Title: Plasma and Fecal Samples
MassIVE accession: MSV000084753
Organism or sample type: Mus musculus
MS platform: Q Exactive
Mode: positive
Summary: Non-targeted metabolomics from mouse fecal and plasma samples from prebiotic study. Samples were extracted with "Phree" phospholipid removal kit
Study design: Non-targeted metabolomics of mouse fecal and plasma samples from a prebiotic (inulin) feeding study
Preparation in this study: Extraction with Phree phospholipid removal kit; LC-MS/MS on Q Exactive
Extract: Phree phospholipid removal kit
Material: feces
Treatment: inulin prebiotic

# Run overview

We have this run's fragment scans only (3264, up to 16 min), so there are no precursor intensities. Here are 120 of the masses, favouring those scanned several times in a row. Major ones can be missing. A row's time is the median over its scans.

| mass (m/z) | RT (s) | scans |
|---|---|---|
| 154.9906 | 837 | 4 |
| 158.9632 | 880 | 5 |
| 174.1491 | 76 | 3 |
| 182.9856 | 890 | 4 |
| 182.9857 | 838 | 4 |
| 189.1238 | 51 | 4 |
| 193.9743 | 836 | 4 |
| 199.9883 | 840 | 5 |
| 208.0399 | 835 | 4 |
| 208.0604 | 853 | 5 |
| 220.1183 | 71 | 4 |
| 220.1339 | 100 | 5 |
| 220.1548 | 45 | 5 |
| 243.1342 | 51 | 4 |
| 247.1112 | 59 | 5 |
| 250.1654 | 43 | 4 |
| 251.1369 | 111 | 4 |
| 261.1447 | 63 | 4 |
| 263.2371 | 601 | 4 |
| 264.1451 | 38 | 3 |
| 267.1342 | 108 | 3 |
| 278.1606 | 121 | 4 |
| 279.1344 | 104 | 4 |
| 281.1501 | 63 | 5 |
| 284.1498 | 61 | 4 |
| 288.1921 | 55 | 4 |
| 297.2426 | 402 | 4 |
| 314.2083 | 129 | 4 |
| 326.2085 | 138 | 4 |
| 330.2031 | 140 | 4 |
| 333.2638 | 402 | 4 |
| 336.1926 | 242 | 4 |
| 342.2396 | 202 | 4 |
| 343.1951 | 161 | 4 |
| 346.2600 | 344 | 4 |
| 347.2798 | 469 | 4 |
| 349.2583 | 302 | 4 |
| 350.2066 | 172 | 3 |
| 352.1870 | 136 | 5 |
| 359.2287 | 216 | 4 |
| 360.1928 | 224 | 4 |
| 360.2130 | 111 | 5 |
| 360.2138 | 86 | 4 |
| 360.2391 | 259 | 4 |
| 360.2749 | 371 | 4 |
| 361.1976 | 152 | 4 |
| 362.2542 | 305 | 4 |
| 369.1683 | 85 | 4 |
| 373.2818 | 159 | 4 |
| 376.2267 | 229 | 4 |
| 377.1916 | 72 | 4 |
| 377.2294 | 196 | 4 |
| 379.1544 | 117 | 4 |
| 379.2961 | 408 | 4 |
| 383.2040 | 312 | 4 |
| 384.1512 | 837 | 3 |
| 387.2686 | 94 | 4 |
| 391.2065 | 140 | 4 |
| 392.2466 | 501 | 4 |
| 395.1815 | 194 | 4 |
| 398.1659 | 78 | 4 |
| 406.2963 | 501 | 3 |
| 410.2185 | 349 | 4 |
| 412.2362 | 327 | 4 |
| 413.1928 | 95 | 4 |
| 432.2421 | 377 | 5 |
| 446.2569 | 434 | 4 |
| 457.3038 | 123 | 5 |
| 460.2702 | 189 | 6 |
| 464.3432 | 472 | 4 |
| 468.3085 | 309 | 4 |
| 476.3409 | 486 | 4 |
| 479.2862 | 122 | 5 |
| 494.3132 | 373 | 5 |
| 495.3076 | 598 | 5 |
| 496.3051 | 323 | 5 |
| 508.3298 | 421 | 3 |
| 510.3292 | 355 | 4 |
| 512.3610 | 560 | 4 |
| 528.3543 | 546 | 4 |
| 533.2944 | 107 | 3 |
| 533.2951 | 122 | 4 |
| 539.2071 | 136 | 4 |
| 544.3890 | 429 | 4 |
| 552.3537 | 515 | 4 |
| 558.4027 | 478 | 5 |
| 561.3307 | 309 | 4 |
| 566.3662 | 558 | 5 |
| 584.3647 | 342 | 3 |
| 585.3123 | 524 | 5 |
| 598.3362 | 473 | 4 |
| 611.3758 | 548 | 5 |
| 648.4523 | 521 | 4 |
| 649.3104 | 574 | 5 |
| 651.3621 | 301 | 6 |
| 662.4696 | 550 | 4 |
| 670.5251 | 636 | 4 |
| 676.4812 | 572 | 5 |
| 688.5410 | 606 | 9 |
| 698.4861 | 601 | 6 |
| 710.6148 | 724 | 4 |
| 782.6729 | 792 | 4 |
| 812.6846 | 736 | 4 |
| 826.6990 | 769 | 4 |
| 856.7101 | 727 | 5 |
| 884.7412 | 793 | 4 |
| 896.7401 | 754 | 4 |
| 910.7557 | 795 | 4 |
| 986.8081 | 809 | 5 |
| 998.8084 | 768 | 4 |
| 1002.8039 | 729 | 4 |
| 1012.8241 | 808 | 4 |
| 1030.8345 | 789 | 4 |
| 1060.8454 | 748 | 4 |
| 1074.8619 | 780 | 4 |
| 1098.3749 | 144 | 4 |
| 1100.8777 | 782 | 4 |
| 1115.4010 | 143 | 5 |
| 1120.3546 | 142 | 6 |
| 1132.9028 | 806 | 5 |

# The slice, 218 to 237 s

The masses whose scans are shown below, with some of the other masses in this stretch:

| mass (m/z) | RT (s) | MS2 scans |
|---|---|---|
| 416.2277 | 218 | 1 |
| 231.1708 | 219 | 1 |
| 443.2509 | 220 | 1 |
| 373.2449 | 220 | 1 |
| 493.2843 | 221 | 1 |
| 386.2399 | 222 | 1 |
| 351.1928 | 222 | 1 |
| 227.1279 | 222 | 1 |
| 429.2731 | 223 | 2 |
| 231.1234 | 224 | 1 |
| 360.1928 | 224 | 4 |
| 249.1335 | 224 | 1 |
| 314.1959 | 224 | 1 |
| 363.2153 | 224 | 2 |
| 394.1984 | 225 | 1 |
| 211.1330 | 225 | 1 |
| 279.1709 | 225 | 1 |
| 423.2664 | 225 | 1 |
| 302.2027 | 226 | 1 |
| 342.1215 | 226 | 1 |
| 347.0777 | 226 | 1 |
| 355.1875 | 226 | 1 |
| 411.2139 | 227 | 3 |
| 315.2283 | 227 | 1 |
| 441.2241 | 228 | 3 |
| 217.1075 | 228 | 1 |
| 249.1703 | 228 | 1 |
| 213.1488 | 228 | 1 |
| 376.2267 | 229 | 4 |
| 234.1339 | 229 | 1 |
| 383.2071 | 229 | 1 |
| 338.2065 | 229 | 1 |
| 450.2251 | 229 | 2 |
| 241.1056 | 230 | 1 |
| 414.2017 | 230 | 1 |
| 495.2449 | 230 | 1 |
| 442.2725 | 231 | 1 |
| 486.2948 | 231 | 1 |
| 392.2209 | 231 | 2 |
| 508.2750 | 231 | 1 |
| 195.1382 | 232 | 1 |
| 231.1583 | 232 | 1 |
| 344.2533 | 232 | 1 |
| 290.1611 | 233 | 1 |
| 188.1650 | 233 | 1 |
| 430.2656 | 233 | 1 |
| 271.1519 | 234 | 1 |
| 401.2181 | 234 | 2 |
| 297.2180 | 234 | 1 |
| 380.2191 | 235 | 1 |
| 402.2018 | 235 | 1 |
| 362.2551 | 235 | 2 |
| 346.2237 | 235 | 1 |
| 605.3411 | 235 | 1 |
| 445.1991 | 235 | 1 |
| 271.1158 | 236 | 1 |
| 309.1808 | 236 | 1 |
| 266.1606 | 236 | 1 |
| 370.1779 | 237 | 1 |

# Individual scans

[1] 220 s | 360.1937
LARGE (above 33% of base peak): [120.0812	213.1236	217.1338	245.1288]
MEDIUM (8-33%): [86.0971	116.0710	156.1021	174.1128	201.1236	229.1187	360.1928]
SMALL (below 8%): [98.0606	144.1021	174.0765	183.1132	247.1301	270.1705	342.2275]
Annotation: [M+H]+ of C19H25N3O4; probably Phe-Pro-Pro, NC(Cc1ccccc1)C(=O)N1CCCC1C(=O)N1CCCC1C(=O)O or a near isomer. Class: Polypeptides.
Fragment ions:
  86.0971: C5H12N+
  98.0606: C5H8NO+
  116.0710: C5H10NO2+
  120.0812: C8H10N+
  156.1021: C8H14NO2+
  174.0765: C7H12NO4+
  174.1128: C8H16NO3+
  201.1236: C9H17N2O3+
  213.1236: C10H17N2O3+
  217.1338: C13H17N2O+
  229.1187: C10H17N2O4+
  245.1288: C14H17N2O2+
  360.1928: C19H26N3O4+ (precursor)

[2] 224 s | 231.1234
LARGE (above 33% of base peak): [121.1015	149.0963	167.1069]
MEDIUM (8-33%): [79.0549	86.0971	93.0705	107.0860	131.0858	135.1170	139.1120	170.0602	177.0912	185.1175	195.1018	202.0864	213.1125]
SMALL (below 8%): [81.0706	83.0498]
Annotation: Formula C11H18O5 ([M+H]+), rings plus double bonds: 3. No structure assigned.
Fragment ions:
  79.0549: C6H7+
  81.0706: C6H9+
  83.0498: C5H7O+
  93.0705: C7H9+
  107.0860: C8H11+
  121.1015: C9H13+
  131.0858: C10H11+
  135.1170: C10H15+
  139.1120: C9H15O+
  149.0963: C10H13O+
  167.1069: C10H15O2+
  177.0912: C11H13O2+
  185.1175: C10H17O3+
  195.1018: C11H15O3+
  213.1125: C11H17O4+

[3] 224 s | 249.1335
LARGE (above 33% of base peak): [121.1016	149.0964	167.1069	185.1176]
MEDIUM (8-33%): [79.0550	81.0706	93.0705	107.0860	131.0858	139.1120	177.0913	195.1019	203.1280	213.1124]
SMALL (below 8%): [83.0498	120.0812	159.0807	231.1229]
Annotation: Likely formula C11H20O6 ([M+H]+, ion C11H21O6+).
Fragment ions:
  79.0550: C6H7+
  81.0706: C6H9+
  83.0498: C5H7O+
  93.0705: C7H9+
  107.0860: C8H11+
  121.1016: C9H13+
  131.0858: C10H11+
  139.1120: C9H15O+
  149.0964: C10H13O+
  159.0807: C11H11O+
  167.1069: C10H15O2+
  177.0913: C11H13O2+
  185.1176: C10H17O3+
  195.1019: C11H15O3+
  203.1280: C10H19O4+
  213.1124: C11H17O4+
  231.1229: C11H19O5+
Possible structures for C11H20O6 [M+H]+ (probability):
  2,3-dihydroxyundecanedioic acid, O=C(O)CCCCCCCC(O)C(O)C(=O)O (42%)
  something else (58%)

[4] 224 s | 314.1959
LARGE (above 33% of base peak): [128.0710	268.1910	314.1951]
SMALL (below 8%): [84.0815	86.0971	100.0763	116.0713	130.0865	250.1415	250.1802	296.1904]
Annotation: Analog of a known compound (CCC=CCCCNC(CCCC(=O)O)C(=O)O); mass difference +56.0262, +C3H4O. Formula C16H27NO5, [M+H]+. The link is tentative.
Fragment ions:
  84.0815: C5H10N+
  116.0713: C5H10NO2+
  128.0710: C6H10NO2+
  130.0865: C6H12NO2+
  250.1802: C15H24NO2+
  268.1910: C15H26NO3+
  314.1951: C16H28NO5+ (precursor)

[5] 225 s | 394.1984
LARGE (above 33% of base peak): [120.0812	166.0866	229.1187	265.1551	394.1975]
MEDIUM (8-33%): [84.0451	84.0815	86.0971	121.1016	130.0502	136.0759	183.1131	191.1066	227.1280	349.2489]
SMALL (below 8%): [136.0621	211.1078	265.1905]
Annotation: Likely formula C19H27N3O6 ([M+H]+, ion C19H28N3O6+). Class: Carboxylic acids and derivatives.
Fragment ions:
  84.0451: C4H6NO+
  84.0815: C5H10N+
  86.0971: C5H12N+
  120.0812: C8H10N+
  121.1016: C9H13+
  130.0502: C5H8NO3+
  136.0759: C8H10NO+
  166.0866: C9H12NO2+
  183.1131: C9H15N2O2+
  191.1066: C12H15O2+
  211.1078: C10H15N2O3+
  227.1280: C12H19O4+
  229.1187: C10H17N2O4+
  265.1551: C14H21N2O3+
  265.1905: C15H25N2O2+
  394.1975: C19H28N3O6+ (precursor)
Possible structures for C19H27N3O6 [M+H]+ (probability):
  CC(C)C(NC(=O)CCC(N)C(=O)O)C(=O)NC(Cc1ccccc1)C(=O)O (in silico) (12%)
  something else (88%)

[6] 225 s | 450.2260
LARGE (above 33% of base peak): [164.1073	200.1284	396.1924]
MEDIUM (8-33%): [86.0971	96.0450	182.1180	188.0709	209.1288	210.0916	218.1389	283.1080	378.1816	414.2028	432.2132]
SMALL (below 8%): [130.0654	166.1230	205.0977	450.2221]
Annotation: Likely formula C22H31N3O7 ([M+H]+, ion C22H32N3O7+).
Fragment ions:
  86.0971: C5H12N+
  96.0450: C5H6NO+
  130.0654: C9H8N+
  164.1073: C10H14NO+
  166.1230: C10H16NO+
  182.1180: C10H16NO2+
  188.0709: C11H10NO2+
  200.1284: C10H18NO3+
  205.0977: C11H13N2O2+
  209.1288: C11H17N2O2+
  210.0916: C14H12NO+
  218.1389: C10H20NO4+
  378.1816: C22H24N3O3+
  396.1924: C22H26N3O4+
  414.2028: C22H28N3O5+
  432.2132: C22H30N3O6+
  450.2221: C22H32N3O7+ (precursor)

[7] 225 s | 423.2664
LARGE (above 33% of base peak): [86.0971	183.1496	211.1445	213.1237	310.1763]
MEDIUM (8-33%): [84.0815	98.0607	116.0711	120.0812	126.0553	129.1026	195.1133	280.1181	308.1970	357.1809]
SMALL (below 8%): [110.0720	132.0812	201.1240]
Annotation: Small ions: 132.0812 C9H10N+, 120.0812 C8H10N+, 116.0711 C5H10NO2+, 98.0607 C5H8NO+, 86.0971 C5H12N+, 84.0815 C5H10N+. Possible markers: 120.0812 (phenylalanine immonium), 86.0971 (leucine or isoleucine immonium). Candidate ion formulas, none certain: C26H35N2O3+ 0.14. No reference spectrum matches.

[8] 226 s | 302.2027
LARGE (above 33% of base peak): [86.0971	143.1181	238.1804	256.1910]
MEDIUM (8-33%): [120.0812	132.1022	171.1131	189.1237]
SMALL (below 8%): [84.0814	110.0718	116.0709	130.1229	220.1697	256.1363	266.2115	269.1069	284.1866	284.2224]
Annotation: Small ions: 86.0971 C5H12N+. Possible markers: 86.0971 (leucine or isoleucine immonium). No confident formula. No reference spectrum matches.

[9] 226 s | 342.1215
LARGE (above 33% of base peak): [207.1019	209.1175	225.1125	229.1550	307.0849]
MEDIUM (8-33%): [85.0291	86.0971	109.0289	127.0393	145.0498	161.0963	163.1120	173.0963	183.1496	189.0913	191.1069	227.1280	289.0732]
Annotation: Best ion formula, uncertain: C12H24NO8S+. Much of the strong signal is not assigned to this ion.

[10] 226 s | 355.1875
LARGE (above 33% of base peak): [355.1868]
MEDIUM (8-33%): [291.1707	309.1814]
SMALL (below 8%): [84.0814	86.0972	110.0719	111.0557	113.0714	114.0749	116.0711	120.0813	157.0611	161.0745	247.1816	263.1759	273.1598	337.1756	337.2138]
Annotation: Losses from the precursor: CH2O2 to 309.1814, CH2O2 + H2O to 291.1707. Candidate ion formulas, none certain: C17H27N2O6+ 0.87; C18H23N6O2+ 0.09. If right, neutral C17H26N2O6, [M+H]+. Assuming C17H27N2O6+: fragment formulas: 337.1756 C17H25N2O5+, 309.1814 C16H25N2O4+, 291.1707 C16H23N2O3+, 273.1598 C16H21N2O2+, 263.1759 C15H23N2O2+, 157.0611 C6H9N2O3+, 116.0711 C5H10NO2+, 113.0714 C5H9N2O+, 111.0557 C5H7N2O+, 86.0972 C5H12N+, 84.0814 C5H10N+. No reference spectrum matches.

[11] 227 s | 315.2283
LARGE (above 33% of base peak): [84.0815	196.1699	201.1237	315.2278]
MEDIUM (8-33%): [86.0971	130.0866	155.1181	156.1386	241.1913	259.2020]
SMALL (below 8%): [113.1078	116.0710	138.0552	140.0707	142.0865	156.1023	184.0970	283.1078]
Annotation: Likely formula C16H30N2O4 ([M+H]+, ion C16H31N2O4+). Class: Carboxylic acids and derivatives.
Fragment ions:
  84.0815: C5H10N+
  86.0971: C5H12N+
  113.1078: C6H13N2+
  116.0710: C5H10NO2+
  130.0866: C6H12NO2+
  138.0552: C7H8NO2+
  140.0707: C7H10NO2+
  142.0865: C7H12NO2+
  155.1181: C8H15N2O+
  156.1023: C8H14NO2+
  156.1386: C9H18NO+
  184.0970: C9H14NO3+
  196.1699: C12H22NO+
  201.1237: C9H17N2O3+
  241.1913: C13H25N2O2+
  259.2020: C13H27N2O3+
  315.2278: C16H31N2O4+ (precursor)
Possible structures for C16H30N2O4 [M+H]+ (probability):
  CCCCCC(=O)CCNCCCCC(NC(C)=O)C(=O)O (in silico) (15%)
  something else (85%)

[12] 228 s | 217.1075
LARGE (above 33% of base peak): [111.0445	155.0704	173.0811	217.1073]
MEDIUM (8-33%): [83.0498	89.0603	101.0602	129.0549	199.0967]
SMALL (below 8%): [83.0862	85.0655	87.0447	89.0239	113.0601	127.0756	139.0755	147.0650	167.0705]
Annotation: Ion formula C10H17O5+; adduct and structure open.
Fragment ions:
  83.0498: C5H7O+
  89.0603: C4H9O2+
  101.0602: C5H9O2+
  111.0445: C6H7O2+
  127.0756: C7H11O2+
  129.0549: C6H9O3+
  155.0704: C8H11O3+
  173.0811: C8H13O4+
  199.0967: C10H15O4+
  217.1073: C10H17O5+ (precursor)

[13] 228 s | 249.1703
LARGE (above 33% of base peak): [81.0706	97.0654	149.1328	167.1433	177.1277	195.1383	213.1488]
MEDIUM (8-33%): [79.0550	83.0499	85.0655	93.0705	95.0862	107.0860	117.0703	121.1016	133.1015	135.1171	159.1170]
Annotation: Level 3: related to FA 13:1;O3, with -C (-12.0000 Da). That gives C12H24O5 ([M+H]+). The scaffold is a hypothesis.
Fragment ions:
  79.0550: C6H7+
  81.0706: C6H9+
  83.0499: C5H7O+
  93.0705: C7H9+
  95.0862: C7H11+
  107.0860: C8H11+
  117.0703: C9H9+
  135.1171: C10H15+
  149.1328: C11H17+
  159.1170: C12H15+
  167.1433: C11H19O+
  177.1277: C12H17O+
  195.1383: C12H19O2+
  213.1488: C12H21O3+

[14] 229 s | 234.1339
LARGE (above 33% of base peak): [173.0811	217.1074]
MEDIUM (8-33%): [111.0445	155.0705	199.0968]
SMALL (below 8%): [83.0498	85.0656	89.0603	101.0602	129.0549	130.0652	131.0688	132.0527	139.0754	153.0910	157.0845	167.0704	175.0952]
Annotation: Ion formula C10H20NO5+; adduct and structure open.
Fragment ions:
  111.0445: C6H7O2+
  129.0549: C6H9O3+
  155.0705: C8H11O3+
  167.0704: C9H11O3+
  173.0811: C8H13O4+
  199.0968: C10H15O4+
  217.1074: C10H17O5+

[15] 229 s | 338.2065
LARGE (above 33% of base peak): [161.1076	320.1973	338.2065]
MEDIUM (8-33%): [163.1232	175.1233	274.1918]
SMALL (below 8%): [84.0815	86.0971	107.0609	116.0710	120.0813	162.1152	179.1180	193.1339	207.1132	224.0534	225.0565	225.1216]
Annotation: Likely formula C17H27N3O4 ([M+H]+, ion C17H28N3O4+). Class: Carboxylic acids and derivatives.
Fragment ions:
  107.0609: C6H7N2+
  161.1076: C10H13N2+
  163.1232: C10H15N2+
  175.1233: C11H15N2+
  179.1180: C10H15N2O+
  274.1918: C16H24N3O+
  320.1973: C17H26N3O3+
  338.2065: C17H28N3O4+ (precursor)

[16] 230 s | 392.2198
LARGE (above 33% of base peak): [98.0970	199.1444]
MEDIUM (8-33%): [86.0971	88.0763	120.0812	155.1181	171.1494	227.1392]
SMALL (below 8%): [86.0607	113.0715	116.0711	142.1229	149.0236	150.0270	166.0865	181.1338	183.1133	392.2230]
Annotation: Best ion formula, uncertain: C20H30N3O5+.
Fragment ions:
  86.0971: C5H12N+
  88.0763: C4H10NO+
  98.0970: C6H12N+
  120.0812: C8H10N+
  142.1229: C8H16NO+
  155.1181: C8H15N2O+
  166.0865: C9H12NO2+
  171.1494: C9H19N2O+
  199.1444: C10H19N2O2+
  227.1392: C11H19N2O3+
  392.2230: C20H30N3O5+ (precursor)

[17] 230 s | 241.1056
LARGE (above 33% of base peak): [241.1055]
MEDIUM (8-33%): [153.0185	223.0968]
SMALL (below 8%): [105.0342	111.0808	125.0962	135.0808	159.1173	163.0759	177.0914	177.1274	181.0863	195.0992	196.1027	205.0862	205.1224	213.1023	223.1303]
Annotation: No confident formula. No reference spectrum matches.

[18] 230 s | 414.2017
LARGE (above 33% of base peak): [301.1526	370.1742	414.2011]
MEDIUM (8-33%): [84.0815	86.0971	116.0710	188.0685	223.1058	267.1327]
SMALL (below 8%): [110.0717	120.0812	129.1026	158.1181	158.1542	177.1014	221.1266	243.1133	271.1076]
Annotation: Small ions: 116.0710 C5H10NO2+, 86.0971 C5H12N+, 84.0815 C5H10N+. Possible markers: 86.0971 (leucine or isoleucine immonium). No confident formula. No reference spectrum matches.

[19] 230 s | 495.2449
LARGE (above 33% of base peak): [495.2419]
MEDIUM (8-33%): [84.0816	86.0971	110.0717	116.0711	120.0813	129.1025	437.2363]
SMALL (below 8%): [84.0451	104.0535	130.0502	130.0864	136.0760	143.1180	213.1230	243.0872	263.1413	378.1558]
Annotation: Small ions: 130.0502 C5H8NO3+, 120.0813 C8H10N+, 116.0711 C5H10NO2+, 86.0971 C5H12N+, 84.0816 C5H10N+, 84.0451 C4H6NO+. Possible markers: 120.0813 (phenylalanine immonium), 86.0971 (leucine or isoleucine immonium), 84.0816 (lysine or pipecolate immonium). No confident formula. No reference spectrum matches.

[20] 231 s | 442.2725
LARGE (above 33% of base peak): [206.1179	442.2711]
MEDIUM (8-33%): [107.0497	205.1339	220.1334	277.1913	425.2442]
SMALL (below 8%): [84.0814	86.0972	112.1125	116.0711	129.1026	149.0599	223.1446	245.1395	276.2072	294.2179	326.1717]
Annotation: Likely formula C25H35N3O4 ([M+H]+, ion C25H36N3O4+). Class: Phenols.
Fragment ions:
  86.0972: C5H12N+
  107.0497: C7H7O+
  149.0599: C9H9O2+
  205.1339: C12H17N2O+
  206.1179: C12H16NO2+
  220.1334: C13H18NO2+
  276.2072: C16H26N3O+
  277.1913: C16H25N2O2+
  294.2179: C16H28N3O2+
  425.2442: C25H33N2O4+
  442.2711: C25H36N3O4+ (precursor)
Possible structures for C25H35N3O4 [M+H]+ (probability):
  NCCCCN(CCCNC(=O)CCc1ccc(O)cc1)C(=O)CCc1ccc(O)cc1 (in silico) (16%)
  O=C(CCc1ccc(O)cc1)NCCCCNCCCNC(=O)CCc1ccc(O)cc1 (in silico) (6%)
  something else (78%)

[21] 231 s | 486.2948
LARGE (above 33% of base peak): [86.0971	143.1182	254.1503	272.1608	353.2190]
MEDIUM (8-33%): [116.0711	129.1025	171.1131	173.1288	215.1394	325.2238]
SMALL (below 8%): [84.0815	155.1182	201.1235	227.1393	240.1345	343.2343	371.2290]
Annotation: Small ions: 116.0711 C5H10NO2+, 86.0971 C5H12N+, 84.0815 C5H10N+. Possible markers: 86.0971 (leucine or isoleucine immonium). No confident formula. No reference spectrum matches.

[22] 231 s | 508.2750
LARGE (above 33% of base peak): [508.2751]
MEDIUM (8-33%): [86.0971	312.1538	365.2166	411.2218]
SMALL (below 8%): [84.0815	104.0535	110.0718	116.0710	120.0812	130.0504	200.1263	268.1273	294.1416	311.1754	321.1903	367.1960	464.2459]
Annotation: Small ions: 130.0504 C5H8NO3+, 120.0812 C8H10N+, 116.0710 C5H10NO2+, 86.0971 C5H12N+, 84.0815 C5H10N+. Possible markers: 120.0812 (phenylalanine immonium), 86.0971 (leucine or isoleucine immonium), 84.0815 (lysine or pipecolate immonium). No confident formula. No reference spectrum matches.

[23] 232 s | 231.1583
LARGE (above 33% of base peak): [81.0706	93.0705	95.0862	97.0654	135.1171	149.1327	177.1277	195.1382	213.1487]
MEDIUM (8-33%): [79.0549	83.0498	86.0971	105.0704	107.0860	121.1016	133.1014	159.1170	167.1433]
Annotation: Losses from the precursor: H2O to 213.1487, 2 H2O to 195.1382, 3 H2O to 177.1277, CH2O2 + H2O to 167.1433. Small ions: 97.0654 C6H9O+, 95.0862 C7H11+, 86.0971 C5H12N+, 83.0498 C5H7O+, 81.0706 C6H9+. Possible markers: 86.0971 (leucine or isoleucine immonium). No confident formula. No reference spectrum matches.

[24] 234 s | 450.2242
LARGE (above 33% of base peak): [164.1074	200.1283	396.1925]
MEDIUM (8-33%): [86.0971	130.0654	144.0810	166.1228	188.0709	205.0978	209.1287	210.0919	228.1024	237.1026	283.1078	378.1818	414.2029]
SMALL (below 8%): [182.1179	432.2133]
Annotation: Likely formula C22H31N3O7 ([M+H]+, ion C22H32N3O7+).
Fragment ions:
  86.0971: C5H12N+
  130.0654: C9H8N+
  144.0810: C10H10N+
  164.1074: C10H14NO+
  166.1228: C10H16NO+
  182.1179: C10H16NO2+
  188.0709: C11H10NO2+
  200.1283: C10H18NO3+
  205.0978: C11H13N2O2+
  209.1287: C11H17N2O2+
  210.0919: C14H12NO+
  228.1024: C14H14NO2+
  237.1026: C15H13N2O+
  378.1818: C22H24N3O3+
  396.1925: C22H26N3O4+
  414.2029: C22H28N3O5+
  432.2133: C22H30N3O6+

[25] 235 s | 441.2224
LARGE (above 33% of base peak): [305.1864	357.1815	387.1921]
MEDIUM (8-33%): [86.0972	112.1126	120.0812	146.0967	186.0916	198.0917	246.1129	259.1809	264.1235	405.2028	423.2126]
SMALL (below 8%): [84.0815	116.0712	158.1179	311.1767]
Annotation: Likely formula C21H32N2O8 ([M+H]+, ion C21H33N2O8+). Class: Carboxylic acids and derivatives.
Fragment ions:
  84.0815: C5H10N+
  86.0972: C5H12N+
  112.1126: C7H14N+
  116.0712: C5H10NO2+
  120.0812: C8H10N+
  146.0967: C10H12N+
  158.1179: C8H16NO2+
  186.0916: C12H12NO+
  198.0917: C13H12NO+
  246.1129: C14H16NO3+
  259.1809: C16H23N2O+
  264.1235: C14H18NO4+
  305.1864: C17H25N2O3+
  311.1767: C19H23N2O2+
  357.1815: C20H25N2O4+
  387.1921: C21H27N2O5+
  405.2028: C21H29N2O6+
  423.2126: C21H31N2O7+

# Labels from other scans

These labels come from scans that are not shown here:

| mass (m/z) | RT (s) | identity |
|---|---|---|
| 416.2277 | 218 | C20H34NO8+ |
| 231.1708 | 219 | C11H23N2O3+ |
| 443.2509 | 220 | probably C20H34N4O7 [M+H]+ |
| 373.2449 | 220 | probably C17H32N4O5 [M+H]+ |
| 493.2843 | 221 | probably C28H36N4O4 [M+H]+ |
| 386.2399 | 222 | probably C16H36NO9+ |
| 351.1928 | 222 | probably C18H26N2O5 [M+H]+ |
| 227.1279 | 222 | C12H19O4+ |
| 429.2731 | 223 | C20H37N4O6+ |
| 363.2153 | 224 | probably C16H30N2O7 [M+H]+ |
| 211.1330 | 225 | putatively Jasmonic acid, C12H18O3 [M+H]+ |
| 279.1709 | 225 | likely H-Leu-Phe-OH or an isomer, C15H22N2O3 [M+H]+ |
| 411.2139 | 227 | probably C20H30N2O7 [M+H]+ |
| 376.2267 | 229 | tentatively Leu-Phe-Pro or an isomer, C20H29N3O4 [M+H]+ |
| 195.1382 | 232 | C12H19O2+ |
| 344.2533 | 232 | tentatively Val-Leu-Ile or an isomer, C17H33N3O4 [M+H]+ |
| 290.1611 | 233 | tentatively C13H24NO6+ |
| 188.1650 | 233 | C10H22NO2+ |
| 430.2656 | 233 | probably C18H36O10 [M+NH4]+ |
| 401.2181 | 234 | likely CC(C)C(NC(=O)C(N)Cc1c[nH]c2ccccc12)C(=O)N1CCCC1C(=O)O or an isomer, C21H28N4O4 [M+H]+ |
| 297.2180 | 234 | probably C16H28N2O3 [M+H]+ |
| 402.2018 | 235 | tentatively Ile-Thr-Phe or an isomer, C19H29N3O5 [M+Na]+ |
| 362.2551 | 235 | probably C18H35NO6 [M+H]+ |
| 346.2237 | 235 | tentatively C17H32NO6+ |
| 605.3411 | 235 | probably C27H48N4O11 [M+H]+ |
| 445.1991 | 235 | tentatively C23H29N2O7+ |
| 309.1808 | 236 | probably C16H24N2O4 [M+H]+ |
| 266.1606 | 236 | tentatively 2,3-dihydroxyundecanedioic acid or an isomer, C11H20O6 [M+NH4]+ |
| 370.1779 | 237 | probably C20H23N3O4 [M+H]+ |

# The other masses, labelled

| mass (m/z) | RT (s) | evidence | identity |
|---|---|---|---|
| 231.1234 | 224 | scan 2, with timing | probably [M+H-H2O]+ of the molecule that gives 249.1335 (C11H20O6) |
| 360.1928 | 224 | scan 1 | likely Phe-Pro-Pro or an isomer, C19H25N3O4 [M+H]+ |
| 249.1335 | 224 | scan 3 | probably C11H20O6 [M+H]+ |
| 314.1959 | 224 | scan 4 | probably C16H27NO5 [M+H]+ |
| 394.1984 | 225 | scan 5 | probably C19H27N3O6 [M+H]+ |
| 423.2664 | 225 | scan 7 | unknown |
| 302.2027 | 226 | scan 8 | unknown |
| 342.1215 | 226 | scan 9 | tentatively C12H24NO8S+ (the spectrum may be mixed) |
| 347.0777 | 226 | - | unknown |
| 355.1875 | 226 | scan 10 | unknown |
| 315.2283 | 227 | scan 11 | probably C16H30N2O4 [M+H]+ |
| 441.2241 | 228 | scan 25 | probably C21H32N2O8 [M+H]+ |
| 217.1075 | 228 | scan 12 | C10H17O5+ |
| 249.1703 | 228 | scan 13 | probably C12H24O5 [M+H]+ |
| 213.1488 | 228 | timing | probably [M+H-2H2O]+ of the molecule that gives 249.1703 (C12H24O5) |
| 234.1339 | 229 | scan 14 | C10H20NO5+ |
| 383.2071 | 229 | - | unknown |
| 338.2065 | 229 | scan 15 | probably C17H27N3O4 [M+H]+ |
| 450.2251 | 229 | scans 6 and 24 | probably C22H31N3O7 [M+H]+ |
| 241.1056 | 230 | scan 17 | unknown |
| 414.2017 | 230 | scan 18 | unknown |
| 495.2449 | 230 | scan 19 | unknown |
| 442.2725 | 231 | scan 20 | probably C25H35N3O4 [M+H]+ |
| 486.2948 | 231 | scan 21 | unknown |
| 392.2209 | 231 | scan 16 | tentatively C20H30N3O5+ |
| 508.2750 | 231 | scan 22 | unknown |
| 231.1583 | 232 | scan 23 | unknown |
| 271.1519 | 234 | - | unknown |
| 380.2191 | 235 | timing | probably [M+H]+ of the molecule that gives 402.2018 (tentatively Ile-Thr-Phe or an isomer) |
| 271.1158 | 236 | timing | probably [M+Na]+ of the molecule that gives 266.1606 (tentatively 2,3-dihydroxyundecanedioic acid or an isomer) |

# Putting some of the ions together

- At 224 s, 2 masses probably come from one molecule, C11H20O6: 249.1335 [M+H]+ and 231.1234 [M+H-H2O]+.
- At 228 s, 2 masses probably come from one molecule, C12H24O5: 249.1703 [M+H]+ and 213.1488 [M+H-2H2O]+.
- At 235 s, 2 masses probably come from one molecule, tentatively Ile-Thr-Phe or an isomer (C19H29N3O5): 402.2018 [M+Na]+ and 380.2191 [M+H]+.
- At 236 s, 2 masses probably come from one molecule, tentatively 2,3-dihydroxyundecanedioic acid or an isomer (C11H20O6): 266.1606 [M+NH4]+ and 271.1158 [M+Na]+.